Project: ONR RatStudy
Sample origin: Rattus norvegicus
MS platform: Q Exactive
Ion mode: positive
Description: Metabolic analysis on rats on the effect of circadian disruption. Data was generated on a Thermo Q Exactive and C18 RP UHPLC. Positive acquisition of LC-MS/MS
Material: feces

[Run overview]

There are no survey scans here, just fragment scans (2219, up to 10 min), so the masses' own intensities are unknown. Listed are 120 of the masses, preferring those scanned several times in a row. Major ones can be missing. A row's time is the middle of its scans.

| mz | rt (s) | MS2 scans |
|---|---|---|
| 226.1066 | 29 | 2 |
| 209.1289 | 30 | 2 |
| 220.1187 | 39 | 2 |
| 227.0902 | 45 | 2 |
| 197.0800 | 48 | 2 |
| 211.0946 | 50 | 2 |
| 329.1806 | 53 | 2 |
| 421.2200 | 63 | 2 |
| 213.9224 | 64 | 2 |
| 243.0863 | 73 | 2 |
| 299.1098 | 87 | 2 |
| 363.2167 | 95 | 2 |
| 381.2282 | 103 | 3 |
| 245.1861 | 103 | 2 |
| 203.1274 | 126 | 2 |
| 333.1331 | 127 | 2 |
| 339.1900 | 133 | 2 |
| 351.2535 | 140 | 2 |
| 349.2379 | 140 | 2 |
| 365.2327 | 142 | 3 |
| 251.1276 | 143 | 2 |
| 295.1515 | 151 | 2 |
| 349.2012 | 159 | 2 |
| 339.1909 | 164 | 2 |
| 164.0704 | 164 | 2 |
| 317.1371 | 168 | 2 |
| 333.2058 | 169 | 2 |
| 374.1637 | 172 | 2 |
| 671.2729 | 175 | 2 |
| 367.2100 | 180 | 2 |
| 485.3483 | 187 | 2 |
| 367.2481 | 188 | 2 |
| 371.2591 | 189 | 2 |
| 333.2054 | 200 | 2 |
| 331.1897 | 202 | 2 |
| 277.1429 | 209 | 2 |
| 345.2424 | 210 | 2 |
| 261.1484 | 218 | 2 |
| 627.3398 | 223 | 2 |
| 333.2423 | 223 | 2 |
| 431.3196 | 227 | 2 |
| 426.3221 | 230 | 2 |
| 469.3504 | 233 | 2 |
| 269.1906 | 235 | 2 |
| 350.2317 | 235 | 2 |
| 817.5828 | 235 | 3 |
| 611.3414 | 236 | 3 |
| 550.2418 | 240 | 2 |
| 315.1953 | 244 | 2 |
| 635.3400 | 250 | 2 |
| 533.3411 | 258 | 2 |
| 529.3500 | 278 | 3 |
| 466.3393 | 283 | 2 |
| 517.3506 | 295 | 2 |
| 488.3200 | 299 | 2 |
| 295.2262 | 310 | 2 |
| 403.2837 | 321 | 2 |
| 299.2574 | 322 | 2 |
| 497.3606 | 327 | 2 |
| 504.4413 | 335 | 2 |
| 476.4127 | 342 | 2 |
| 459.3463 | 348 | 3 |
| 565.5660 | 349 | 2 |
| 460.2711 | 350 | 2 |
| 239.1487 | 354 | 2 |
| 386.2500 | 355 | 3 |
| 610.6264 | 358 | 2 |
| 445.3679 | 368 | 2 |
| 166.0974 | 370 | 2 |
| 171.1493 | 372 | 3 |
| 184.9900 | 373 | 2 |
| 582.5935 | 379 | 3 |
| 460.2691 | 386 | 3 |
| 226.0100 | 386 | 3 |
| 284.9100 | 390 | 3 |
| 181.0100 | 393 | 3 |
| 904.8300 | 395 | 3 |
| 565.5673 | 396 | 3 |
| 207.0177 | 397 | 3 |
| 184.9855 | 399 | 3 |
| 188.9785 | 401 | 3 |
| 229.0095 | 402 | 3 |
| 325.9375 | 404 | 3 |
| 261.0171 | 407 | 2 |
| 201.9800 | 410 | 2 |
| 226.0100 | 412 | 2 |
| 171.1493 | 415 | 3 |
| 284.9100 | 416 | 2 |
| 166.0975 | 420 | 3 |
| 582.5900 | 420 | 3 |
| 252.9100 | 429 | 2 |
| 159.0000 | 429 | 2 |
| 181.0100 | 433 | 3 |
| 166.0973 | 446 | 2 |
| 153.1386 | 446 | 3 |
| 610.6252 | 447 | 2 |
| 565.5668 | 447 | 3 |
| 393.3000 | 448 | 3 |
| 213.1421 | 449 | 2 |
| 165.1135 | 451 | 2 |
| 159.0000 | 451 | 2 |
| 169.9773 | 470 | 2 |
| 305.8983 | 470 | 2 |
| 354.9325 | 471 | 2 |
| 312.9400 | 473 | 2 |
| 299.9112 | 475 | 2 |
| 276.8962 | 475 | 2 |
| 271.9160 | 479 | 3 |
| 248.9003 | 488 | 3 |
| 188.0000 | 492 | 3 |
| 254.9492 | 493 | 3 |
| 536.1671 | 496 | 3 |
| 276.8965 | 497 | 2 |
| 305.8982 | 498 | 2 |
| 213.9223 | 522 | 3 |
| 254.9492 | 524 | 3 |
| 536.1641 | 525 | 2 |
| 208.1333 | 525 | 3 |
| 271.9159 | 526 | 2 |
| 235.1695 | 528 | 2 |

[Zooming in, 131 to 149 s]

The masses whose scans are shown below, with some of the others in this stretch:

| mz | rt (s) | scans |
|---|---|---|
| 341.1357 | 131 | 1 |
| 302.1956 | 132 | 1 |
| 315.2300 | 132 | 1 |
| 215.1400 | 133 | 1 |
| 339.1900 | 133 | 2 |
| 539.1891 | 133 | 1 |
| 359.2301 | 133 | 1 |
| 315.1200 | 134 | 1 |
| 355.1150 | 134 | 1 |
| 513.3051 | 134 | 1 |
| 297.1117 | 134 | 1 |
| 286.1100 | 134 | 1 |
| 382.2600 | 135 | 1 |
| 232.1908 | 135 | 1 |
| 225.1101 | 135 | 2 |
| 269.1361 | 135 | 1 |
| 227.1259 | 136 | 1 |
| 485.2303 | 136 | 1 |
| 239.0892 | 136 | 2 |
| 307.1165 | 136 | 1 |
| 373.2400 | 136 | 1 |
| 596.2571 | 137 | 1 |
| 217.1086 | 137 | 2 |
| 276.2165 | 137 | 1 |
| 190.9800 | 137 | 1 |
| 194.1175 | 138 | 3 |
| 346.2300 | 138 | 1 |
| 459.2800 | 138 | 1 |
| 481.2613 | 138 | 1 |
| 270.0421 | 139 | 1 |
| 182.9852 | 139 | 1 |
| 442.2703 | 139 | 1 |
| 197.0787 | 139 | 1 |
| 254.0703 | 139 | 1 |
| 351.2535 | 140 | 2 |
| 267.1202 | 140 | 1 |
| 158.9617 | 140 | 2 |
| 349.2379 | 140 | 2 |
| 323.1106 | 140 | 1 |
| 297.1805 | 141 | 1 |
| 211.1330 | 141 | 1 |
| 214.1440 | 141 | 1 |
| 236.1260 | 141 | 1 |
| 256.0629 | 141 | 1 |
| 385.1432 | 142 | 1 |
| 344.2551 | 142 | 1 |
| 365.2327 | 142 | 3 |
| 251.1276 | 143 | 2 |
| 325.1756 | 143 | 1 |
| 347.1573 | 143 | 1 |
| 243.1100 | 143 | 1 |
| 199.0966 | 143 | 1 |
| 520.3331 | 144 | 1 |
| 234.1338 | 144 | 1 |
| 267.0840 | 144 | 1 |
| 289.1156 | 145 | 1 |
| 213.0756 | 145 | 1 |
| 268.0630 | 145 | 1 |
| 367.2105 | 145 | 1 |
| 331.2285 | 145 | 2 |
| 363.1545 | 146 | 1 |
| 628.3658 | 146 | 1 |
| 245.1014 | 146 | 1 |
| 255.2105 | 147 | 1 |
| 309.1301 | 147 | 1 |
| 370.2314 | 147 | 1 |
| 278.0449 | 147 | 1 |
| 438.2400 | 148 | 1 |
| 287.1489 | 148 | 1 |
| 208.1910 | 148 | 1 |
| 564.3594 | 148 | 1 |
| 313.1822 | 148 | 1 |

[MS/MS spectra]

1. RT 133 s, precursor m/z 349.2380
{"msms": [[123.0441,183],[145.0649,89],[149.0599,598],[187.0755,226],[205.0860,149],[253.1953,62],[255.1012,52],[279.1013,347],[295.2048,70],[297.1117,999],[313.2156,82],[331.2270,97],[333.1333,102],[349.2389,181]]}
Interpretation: The ion is C21H33O4+. This scan alone may not settle the call. Some main peaks are unassigned, so the spectrum may be mixed.

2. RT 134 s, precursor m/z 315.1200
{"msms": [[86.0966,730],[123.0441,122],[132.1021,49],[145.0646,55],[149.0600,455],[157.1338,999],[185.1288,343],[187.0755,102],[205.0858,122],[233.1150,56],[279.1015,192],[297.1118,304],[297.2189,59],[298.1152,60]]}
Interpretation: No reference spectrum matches. Formula candidates: C13H19N2O7+, score 0.20. Low-mass fragments fit 86.0966 C5H12N+. Possible markers: 86.0966 (leucine or isoleucine immonium).

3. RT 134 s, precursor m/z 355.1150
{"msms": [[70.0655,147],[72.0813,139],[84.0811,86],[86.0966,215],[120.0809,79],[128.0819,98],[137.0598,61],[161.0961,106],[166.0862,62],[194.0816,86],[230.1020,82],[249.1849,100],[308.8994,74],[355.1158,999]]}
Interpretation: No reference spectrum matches. No confident formula. Low-mass fragments fit 120.0809 C8H10N+, 86.0966 C5H12N+, 84.0811 C5H10N+, 72.0813 C4H10N+, 70.0655 C4H8N+. Possible markers: 120.0809 (phenylalanine immonium), 86.0966 (leucine or isoleucine immonium), 84.0811 (lysine or pipecolate immonium).

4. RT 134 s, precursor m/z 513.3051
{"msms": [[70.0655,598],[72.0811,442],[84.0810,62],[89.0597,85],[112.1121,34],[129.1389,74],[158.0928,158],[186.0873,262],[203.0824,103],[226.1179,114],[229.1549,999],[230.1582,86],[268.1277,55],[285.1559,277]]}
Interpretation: Likely formula C23H40N6O7 ([M+H]+, ion C23H41N6O7+). This scan alone may not settle the call.
Candidates for C23H40N6O7 [M+H]+, with the chance of each:
CCC(C)C(NC(=O)C1CCCN1C(=O)C(NC(=O)C(C)NC(=O)C(N)CC(N)=O)C(C)C)C(=O)O (in silico), p=7%
CC(C)CC(NC(=O)C1CCCN1C(=O)C(NC(=O)C(C)NC(=O)C(N)CC(N)=O)C(C)C)C(=O)O (in silico), p=3%
other, p=90%
Peaks:
m/z 285.1559 C12H21N4O4+
m/z 229.1549 C11H21N2O3+
m/z 226.1179 C10H16N3O3+
m/z 203.0824 C11H11N2O2+
m/z 186.0873 C7H12N3O3+
m/z 158.0928 C6H12N3O2+
m/z 129.1389 C7H17N2+
m/z 89.0597 C4H9O2+
m/z 84.0810 C5H10N+
m/z 72.0811 C4H10N+
m/z 70.0655 C4H8N+

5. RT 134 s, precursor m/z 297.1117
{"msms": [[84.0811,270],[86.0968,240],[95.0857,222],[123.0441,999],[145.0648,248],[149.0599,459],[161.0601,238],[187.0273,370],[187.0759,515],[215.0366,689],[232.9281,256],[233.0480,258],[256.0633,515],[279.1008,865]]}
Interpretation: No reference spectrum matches. Formula candidates: C10H21N2O6S+, score 0.17; C13H18ClN4O2+, score 0.13. Mass differences fit H2O to 279.1008. Low-mass fragments fit 95.0857 C7H11+, 86.0968 C5H12N+, 84.0811 C5H10N+. Possible markers: 86.0968 (leucine or isoleucine immonium), 84.0811 (lysine or pipecolate immonium).

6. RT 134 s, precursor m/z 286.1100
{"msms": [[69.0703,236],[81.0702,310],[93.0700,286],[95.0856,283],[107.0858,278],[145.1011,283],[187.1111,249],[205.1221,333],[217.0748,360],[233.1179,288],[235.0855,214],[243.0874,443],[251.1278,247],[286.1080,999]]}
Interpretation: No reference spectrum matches. No confident formula. Low-mass fragments fit 145.1011 C11H13+, 107.0858 C8H11+, 95.0856 C7H11+, 93.0700 C7H9+, 81.0702 C6H9+, 69.0703 C5H9+.

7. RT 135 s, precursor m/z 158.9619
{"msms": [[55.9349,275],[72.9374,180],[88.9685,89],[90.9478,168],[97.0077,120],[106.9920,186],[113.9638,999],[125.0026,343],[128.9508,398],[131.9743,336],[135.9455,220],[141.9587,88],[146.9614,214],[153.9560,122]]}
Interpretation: Likely salt cluster ion.

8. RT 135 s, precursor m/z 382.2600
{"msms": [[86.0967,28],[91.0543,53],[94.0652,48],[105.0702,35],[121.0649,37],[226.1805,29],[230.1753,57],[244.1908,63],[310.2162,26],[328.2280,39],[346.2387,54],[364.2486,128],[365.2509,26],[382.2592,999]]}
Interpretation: Likely formula C21H35NO5 ([M+H]+, ion C21H36NO5+).
Peaks:
m/z 382.2592 C21H36NO5+ precursor
m/z 364.2486 C21H34NO4+ (loss of H2O)
m/z 346.2387 C21H32NO3+ (loss of 2 H2O)
m/z 328.2280 C21H30NO2+ (loss of 3 H2O)
m/z 310.2162 C21H28NO+
m/z 244.1908 C13H26NO3+ (loss of C8H10O2)
m/z 230.1753 C12H24NO3+ (loss of C9H12O2)
m/z 226.1805 C13H24NO2+ (loss of C8H12O3)
m/z 121.0649 C8H9O+
m/z 105.0702 C8H9+
m/z 94.0652 C6H8N+
m/z 91.0543 C7H7+
m/z 86.0967 C5H12N+

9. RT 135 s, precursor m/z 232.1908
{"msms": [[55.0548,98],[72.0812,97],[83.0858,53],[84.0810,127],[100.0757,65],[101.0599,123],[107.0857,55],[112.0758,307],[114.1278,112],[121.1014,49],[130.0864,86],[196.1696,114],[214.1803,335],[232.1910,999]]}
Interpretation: Likely formula C12H25NO3 ([M+H]+, ion C12H26NO3+).
Peaks:
m/z 232.1910 C12H26NO3+ precursor
m/z 214.1803 C12H24NO2+ (loss of H2O)
m/z 196.1696 C12H22NO+ (loss of 2 H2O)
m/z 130.0864 C6H12NO2+ (loss of C6H14O)
m/z 114.1278 C7H16N+ (loss of C5H10O3)
m/z 112.0758 C6H10NO+
m/z 107.0857 C8H11+
m/z 101.0599 C5H9O2+ (loss of C7H17NO)
m/z 100.0757 C5H10NO+ (loss of C7H16O2)
m/z 84.0810 C5H10N+ (loss of C7H16O3)
m/z 83.0858 C6H11+ (loss of C6H15NO3)
m/z 72.0812 C4H10N+ (loss of C8H16O3)
m/z 55.0548 C4H7+ (loss of C8H19NO3)

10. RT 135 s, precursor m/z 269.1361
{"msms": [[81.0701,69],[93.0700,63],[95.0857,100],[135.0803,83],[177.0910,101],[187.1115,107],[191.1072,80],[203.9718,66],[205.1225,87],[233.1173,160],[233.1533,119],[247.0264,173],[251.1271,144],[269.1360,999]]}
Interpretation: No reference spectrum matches. No confident formula. Mass differences fit H2O to 251.1271. Low-mass fragments fit 95.0857 C7H11+, 93.0700 C7H9+, 81.0701 C6H9+.

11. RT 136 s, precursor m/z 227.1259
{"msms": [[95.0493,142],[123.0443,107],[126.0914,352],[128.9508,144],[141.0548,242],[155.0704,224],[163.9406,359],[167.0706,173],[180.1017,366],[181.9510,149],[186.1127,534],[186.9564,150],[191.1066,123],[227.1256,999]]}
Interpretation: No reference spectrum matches. No confident formula.

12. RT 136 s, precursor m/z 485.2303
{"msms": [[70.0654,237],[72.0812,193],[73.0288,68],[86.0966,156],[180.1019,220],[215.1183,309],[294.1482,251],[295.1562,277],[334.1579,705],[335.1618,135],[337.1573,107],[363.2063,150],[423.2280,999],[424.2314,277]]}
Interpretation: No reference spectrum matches. Formula candidates: C23H37N2O7S+, score 0.24; C26H33N2O7+, score 0.14. Low-mass fragments fit 86.0966 C5H12N+, 73.0288 C3H5O2+, 72.0812 C4H10N+, 70.0654 C4H8N+. Possible markers: 86.0966 (leucine or isoleucine immonium), 70.0654 (proline immonium).

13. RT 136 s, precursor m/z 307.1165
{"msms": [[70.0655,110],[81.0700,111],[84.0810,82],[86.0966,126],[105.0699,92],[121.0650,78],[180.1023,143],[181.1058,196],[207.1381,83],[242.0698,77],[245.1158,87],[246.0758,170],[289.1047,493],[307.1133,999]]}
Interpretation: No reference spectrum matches. No confident formula. Mass differences fit H2O to 289.1047. Low-mass fragments fit 105.0699 C8H9+, 86.0966 C5H12N+, 84.0810 C5H10N+, 81.0700 C6H9+, 70.0655 C4H8N+. Possible markers: 86.0966 (leucine or isoleucine immonium), 84.0810 (lysine or pipecolate immonium), 70.0655 (proline immonium).

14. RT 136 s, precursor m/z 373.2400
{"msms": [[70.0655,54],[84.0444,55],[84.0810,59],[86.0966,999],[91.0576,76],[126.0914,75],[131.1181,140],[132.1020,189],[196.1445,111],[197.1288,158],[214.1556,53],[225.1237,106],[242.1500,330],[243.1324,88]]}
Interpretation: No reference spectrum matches. No confident formula. Low-mass fragments fit 86.0966 C5H12N+, 84.0810 C5H10N+, 84.0444 C4H6NO+, 70.0655 C4H8N+. Possible markers: 86.0966 (leucine or isoleucine immonium).

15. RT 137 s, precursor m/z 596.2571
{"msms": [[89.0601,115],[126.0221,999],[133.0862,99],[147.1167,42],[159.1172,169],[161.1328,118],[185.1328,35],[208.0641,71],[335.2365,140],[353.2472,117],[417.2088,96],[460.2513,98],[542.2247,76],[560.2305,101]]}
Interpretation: Likely formula C26H45NO10S2 ([M+H]+, ion C26H46NO10S2+). Class: Steroids and steroid derivatives.
Peaks:
m/z 542.2247 C26H40NO7S2+ (loss of 3 H2O)
m/z 460.2513 C22H38NO9+ (loss of C4H8OS2)
m/z 417.2088 C24H33O4S+
m/z 353.2472 C24H33O2+
m/z 335.2365 C24H31O+
m/z 208.0641 C7H14NO4S+
m/z 161.1328 C12H17+
m/z 159.1172 C12H15+
m/z 147.1167 C11H15+
m/z 133.0862 C6H13O3+
m/z 126.0221 C2H8NO3S+
m/z 89.0601 C4H9O2+

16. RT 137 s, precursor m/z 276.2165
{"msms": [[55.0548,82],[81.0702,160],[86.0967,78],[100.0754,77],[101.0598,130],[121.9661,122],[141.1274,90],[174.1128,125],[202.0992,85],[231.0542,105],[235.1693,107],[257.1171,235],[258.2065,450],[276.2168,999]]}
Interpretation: Ion formula probably C14H30NO4+.
Peaks:
m/z 276.2168 C14H30NO4+ precursor
m/z 258.2065 C14H28NO3+ (loss of H2O)
m/z 174.1128 C8H16NO3+ (loss of C6H14O)
m/z 141.1274 C9H17O+ (loss of C5H13NO3)
m/z 101.0598 C5H9O2+ (loss of C9H21NO2)
m/z 100.0754 C5H10NO+ (loss of C9H20O3)
m/z 86.0967 C5H12N+ (loss of C9H18O4)
m/z 81.0702 C6H9+
m/z 55.0548 C4H7+

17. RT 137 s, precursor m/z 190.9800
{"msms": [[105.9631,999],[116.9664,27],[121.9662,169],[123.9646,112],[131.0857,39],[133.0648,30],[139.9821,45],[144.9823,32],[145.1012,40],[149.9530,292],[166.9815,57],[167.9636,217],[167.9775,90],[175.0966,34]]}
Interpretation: Likely inorganic or metal-containing ion.

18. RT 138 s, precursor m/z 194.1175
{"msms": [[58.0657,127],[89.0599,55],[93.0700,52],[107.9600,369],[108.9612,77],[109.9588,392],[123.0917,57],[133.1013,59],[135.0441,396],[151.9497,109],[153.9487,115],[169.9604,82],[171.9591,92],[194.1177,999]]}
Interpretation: Likely formula C11H15NO2 ([M+H]+, ion C11H16NO2+).

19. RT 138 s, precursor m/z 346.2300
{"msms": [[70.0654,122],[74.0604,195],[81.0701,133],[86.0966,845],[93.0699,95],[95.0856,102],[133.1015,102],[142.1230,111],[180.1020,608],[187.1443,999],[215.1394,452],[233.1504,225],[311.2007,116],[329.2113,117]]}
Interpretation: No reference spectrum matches. No confident formula. Low-mass fragments fit 133.1015 C10H13+, 95.0856 C7H11+, 93.0699 C7H9+, 86.0966 C5H12N+, 81.0701 C6H9+, 74.0604 C3H8NO+, 70.0654 C4H8N+. Possible markers: 86.0966 (leucine or isoleucine immonium).

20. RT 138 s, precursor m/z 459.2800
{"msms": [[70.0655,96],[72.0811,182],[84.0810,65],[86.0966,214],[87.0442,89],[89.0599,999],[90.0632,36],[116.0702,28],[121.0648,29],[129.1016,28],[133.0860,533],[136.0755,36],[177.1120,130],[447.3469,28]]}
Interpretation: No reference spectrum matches. No confident formula. Low-mass fragments fit 89.0599 C4H9O2+, 87.0442 C4H7O2+, 86.0966 C5H12N+, 84.0810 C5H10N+, 72.0811 C4H10N+, 70.0655 C4H8N+. Possible markers: 89.0599 (polyethylene glycol unit), 86.0966 (leucine or isoleucine immonium).

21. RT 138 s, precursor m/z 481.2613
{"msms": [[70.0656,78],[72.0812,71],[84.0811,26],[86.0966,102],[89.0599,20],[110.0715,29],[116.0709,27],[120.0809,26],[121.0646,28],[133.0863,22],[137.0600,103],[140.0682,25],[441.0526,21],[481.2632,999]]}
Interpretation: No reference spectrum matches. No confident formula. Low-mass fragments fit 120.0809 C8H10N+, 116.0709 C5H10NO2+, 89.0599 C4H9O2+, 86.0966 C5H12N+, 84.0811 C5H10N+, 72.0812 C4H10N+, 70.0656 C4H8N+. Possible markers: 120.0809 (phenylalanine immonium), 89.0599 (polyethylene glycol unit), 86.0966 (leucine or isoleucine immonium).

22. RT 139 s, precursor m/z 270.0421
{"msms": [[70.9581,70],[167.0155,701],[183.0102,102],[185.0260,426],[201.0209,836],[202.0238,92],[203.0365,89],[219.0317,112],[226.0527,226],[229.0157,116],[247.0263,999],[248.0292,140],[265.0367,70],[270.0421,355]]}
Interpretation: Reads as iron adduct ion (FeC10H16NO4+).

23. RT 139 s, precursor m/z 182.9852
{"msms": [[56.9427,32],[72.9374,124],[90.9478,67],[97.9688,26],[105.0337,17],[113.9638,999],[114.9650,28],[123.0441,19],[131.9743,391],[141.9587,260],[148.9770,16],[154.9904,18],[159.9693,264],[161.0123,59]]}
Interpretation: Likely inorganic or metal-containing ion.

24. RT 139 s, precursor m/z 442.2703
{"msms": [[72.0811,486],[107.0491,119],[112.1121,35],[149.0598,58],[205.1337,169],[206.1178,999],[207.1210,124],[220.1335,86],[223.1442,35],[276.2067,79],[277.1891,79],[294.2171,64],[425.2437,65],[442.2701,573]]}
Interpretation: Likely formula C25H35N3O4 ([M+H]+, ion C25H36N3O4+).
Candidates for C25H35N3O4 [M+H]+, with the chance of each:
NCCCCN(CCCNC(=O)CCc1ccc(O)cc1)C(=O)CCc1ccc(O)cc1 (in silico), p=17%
O=C(CCc1ccc(O)cc1)NCCCCNCCCNC(=O)CCc1ccc(O)cc1 (in silico), p=3%
other, p=80%
Peaks:
m/z 442.2701 C25H36N3O4+ precursor
m/z 425.2437 C25H33N2O4+ (loss of NH3)
m/z 294.2171 C16H28N3O2+ (loss of C9H8O2)
m/z 276.2067 C16H26N3O+ (loss of C9H10O3)
m/z 220.1335 C13H18NO2+
m/z 206.1178 C12H16NO2+
m/z 205.1337 C12H17N2O+
m/z 149.0598 C9H9O2+
m/z 107.0491 C7H7O+
m/z 72.0811 C4H10N+

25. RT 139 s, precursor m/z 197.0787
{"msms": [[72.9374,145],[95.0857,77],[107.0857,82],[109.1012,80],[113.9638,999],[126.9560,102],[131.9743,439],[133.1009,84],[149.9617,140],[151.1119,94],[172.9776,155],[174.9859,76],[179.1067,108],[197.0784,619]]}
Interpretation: Ion formula probably C8H14NaO4+. This scan alone may not settle the call. Some main peaks are unassigned, so the spectrum may be mixed.

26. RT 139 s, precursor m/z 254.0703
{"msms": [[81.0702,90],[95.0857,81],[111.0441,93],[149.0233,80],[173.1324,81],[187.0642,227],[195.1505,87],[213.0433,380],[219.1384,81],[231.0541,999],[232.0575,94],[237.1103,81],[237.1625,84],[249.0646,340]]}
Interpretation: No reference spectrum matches. No confident formula. Low-mass fragments fit 95.0857 C7H11+, 81.0702 C6H9+.

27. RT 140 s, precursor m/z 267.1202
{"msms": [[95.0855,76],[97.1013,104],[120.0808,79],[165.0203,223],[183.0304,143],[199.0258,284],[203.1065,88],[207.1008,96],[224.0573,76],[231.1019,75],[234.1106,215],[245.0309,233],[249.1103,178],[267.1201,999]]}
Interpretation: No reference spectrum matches. No confident formula. Mass differences fit H2O to 249.1103. Low-mass fragments fit 120.0808 C8H10N+, 97.1013 C7H13+, 95.0855 C7H11+. Possible markers: 120.0808 (phenylalanine immonium).

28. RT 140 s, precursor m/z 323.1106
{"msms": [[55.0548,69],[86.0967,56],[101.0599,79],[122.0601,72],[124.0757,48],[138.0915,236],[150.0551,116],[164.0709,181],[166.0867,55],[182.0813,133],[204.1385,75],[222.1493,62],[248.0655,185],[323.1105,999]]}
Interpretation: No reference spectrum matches. No confident formula. Low-mass fragments fit 86.0967 C5H12N+, 55.0548 C4H7+. Possible markers: 86.0967 (leucine or isoleucine immonium).

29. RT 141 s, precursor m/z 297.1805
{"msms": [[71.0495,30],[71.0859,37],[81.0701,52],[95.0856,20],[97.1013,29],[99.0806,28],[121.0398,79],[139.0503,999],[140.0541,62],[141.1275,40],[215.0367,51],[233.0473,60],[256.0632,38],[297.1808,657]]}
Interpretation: Ion formula probably C15H25N2O4+. This spectrum alone may not be enough to confirm it.
Peaks:
m/z 297.1808 C15H25N2O4+ precursor
m/z 139.0503 C6H7N2O2+ (loss of C9H18O2)
m/z 121.0398 C6H5N2O+ (loss of C9H20O3)
m/z 81.0701 C6H9+

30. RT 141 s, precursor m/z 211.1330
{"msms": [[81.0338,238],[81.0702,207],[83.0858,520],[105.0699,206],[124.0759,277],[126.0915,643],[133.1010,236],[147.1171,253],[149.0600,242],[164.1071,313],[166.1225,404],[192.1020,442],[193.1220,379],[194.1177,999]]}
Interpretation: Likely formula C12H18O3 ([M+H]+, ion C12H19O3+).
Candidates for C12H18O3 [M+H]+, with the chance of each:
2-furan-octanoic acid, O=C(O)CCCCCCCc1ccco1, p=47%
other, p=53%
Peaks:
m/z 193.1220 C12H17O2+ (loss of H2O)
m/z 149.0600 C9H9O2+
m/z 147.1171 C11H15+ (loss of CH2O2 + H2O)
m/z 133.1010 C10H13+ (loss of C2H6O3)
m/z 105.0699 C8H9+ (loss of C4H10O3)
m/z 83.0858 C6H11+ (loss of C6H8O3)
m/z 81.0702 C6H9+ (loss of C6H10O3)
m/z 81.0338 C5H5O+ (loss of C7H14O2)

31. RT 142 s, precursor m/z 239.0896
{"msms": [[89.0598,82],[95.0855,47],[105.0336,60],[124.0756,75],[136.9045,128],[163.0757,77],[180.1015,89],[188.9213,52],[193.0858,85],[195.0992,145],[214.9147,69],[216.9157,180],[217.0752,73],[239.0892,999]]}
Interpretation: Ion formula probably C10H16NaO5+. This scan alone may not settle the call.

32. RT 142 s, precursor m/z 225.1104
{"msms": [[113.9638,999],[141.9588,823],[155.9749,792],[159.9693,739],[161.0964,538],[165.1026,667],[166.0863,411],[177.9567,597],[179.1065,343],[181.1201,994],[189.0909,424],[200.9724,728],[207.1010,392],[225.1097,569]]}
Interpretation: Ion formula probably C10H18NaO4+. This spectrum alone may not be enough to confirm it. Some main peaks are unassigned, so the spectrum may be mixed.

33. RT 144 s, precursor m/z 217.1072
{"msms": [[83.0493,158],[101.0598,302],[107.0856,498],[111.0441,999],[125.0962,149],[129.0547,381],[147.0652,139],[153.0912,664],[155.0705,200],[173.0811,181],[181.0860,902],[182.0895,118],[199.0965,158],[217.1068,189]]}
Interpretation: Likely formula C10H16O5 ([M+H]+, ion C10H17O5+).
Peaks:
m/z 217.1068 C10H17O5+ precursor
m/z 199.0965 C10H15O4+ (loss of H2O)
m/z 181.0860 C10H13O3+ (loss of 2 H2O)
m/z 173.0811 C8H13O4+ (loss of C2H4O)
m/z 155.0705 C8H11O3+ (loss of C2H6O2)
m/z 153.0912 C9H13O2+ (loss of CH2O2 + H2O)
m/z 147.0652 C6H11O4+ (loss of C4H6O)
m/z 129.0547 C6H9O3+ (loss of C4H8O2)
m/z 125.0962 C8H13O+ (loss of C2H4O4)
m/z 111.0441 C6H7O2+ (loss of C4H10O3)
m/z 107.0856 C8H11+ (loss of C2H6O5)
m/z 101.0598 C5H9O2+ (loss of C5H8O3)
m/z 83.0493 C5H7O+ (loss of C5H10O4)

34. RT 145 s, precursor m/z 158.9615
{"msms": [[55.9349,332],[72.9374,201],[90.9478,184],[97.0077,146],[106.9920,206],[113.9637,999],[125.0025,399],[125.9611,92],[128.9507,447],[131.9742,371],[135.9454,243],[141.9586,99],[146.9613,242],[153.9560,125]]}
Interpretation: Likely salt cluster ion.

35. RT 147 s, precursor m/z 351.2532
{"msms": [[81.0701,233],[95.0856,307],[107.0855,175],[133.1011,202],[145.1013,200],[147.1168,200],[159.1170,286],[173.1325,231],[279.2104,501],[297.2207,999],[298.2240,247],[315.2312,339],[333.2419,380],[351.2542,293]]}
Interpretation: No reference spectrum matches. No confident formula. Mass differences fit H2O to 333.2419, 2 H2O to 315.2312, 3 H2O to 297.2207. Low-mass fragments fit 173.1325 C13H17+, 159.1170 C12H15+, 147.1168 C11H15+, 145.1013 C11H13+, 133.1011 C10H13+, 107.0855 C8H11+, 95.0856 C7H11+, 81.0701 C6H9+.

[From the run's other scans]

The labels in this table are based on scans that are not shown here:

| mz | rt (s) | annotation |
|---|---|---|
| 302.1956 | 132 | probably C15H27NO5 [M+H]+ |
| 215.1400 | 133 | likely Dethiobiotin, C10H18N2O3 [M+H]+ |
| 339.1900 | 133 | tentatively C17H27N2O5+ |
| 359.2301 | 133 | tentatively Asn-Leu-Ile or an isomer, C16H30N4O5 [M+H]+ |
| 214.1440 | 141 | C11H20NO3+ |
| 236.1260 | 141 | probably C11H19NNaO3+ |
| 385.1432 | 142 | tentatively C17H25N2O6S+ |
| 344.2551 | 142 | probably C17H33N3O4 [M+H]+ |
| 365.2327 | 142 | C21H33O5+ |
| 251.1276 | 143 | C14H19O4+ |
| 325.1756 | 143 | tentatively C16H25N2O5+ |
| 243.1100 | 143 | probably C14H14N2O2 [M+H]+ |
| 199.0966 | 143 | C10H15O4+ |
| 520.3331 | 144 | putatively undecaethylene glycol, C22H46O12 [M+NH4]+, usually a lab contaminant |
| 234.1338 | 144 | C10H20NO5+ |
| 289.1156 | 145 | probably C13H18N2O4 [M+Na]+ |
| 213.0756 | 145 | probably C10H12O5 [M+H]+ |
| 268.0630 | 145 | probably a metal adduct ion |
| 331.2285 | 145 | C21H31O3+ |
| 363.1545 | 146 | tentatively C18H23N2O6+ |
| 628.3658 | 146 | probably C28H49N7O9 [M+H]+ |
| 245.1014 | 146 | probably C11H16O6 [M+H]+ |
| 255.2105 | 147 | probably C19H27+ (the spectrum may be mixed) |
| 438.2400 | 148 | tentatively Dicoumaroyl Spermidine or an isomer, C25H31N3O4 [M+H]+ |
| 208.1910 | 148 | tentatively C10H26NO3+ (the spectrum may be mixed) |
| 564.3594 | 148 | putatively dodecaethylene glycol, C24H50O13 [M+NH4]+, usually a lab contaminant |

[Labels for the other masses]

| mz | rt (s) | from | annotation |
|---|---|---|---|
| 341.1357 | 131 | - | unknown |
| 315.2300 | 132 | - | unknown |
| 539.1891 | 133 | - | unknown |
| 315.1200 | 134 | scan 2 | unknown |
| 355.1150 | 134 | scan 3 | unknown |
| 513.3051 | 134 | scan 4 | probably C23H40N6O7 [M+H]+ |
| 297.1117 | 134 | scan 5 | unknown |
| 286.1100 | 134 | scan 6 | unknown |
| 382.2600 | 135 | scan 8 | probably C21H35NO5 [M+H]+ |
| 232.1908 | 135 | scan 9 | probably C12H25NO3 [M+H]+ |
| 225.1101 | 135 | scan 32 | tentatively C10H18NaO4+ (the spectrum may be mixed) |
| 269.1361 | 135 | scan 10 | unknown |
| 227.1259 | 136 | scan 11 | unknown |
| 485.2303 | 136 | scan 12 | unknown |
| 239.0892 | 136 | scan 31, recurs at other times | tentatively C10H16NaO5+ (perhaps background, or a peak's tail) |
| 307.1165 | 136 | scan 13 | unknown |
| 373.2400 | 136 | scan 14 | unknown |
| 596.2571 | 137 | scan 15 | probably C26H45NO10S2 [M+H]+ |
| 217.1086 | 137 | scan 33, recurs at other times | probably C10H16O5 [M+H]+ (perhaps background, or a peak's tail) |
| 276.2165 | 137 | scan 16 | tentatively C14H30NO4+ |
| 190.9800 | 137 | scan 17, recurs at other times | probably an inorganic or metal-containing ion (perhaps background, or a peak's tail) |
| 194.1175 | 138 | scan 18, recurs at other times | probably C11H15NO2 [M+H]+ (perhaps background, or a peak's tail) |
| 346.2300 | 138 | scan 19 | unknown |
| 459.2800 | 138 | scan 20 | unknown |
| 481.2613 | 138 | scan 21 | unknown |
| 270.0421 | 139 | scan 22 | probably an iron adduct ion |
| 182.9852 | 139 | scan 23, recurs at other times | probably an inorganic or metal-containing ion (perhaps background, or a peak's tail) |
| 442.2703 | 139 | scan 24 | probably C25H35N3O4 [M+H]+ |
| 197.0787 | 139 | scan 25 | tentatively C8H14NaO4+ (the spectrum may be mixed) |
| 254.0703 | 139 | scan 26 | unknown |
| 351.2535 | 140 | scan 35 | unknown |
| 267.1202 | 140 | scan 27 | unknown |
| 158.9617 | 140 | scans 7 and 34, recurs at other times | probably a salt cluster ion (perhaps background, or a peak's tail) |
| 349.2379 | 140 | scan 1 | probably C21H33O4+ (the spectrum may be mixed) |
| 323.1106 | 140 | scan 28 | unknown |
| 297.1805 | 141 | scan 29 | tentatively C15H25N2O4+ |
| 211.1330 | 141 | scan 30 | probably C12H18O3 [M+H]+ |
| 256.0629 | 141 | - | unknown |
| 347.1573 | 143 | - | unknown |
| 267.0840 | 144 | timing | probably [M+Na]+ of the molecule that gives 245.1014 (C11H16O6) |
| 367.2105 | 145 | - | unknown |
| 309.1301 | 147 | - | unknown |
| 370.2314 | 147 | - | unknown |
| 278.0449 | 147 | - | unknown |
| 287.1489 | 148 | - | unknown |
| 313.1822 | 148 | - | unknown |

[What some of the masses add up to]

- At 146 s, 2 masses probably come from one molecule, C11H16O6: 245.1014 [M+H]+ and 267.0840 [M+Na]+.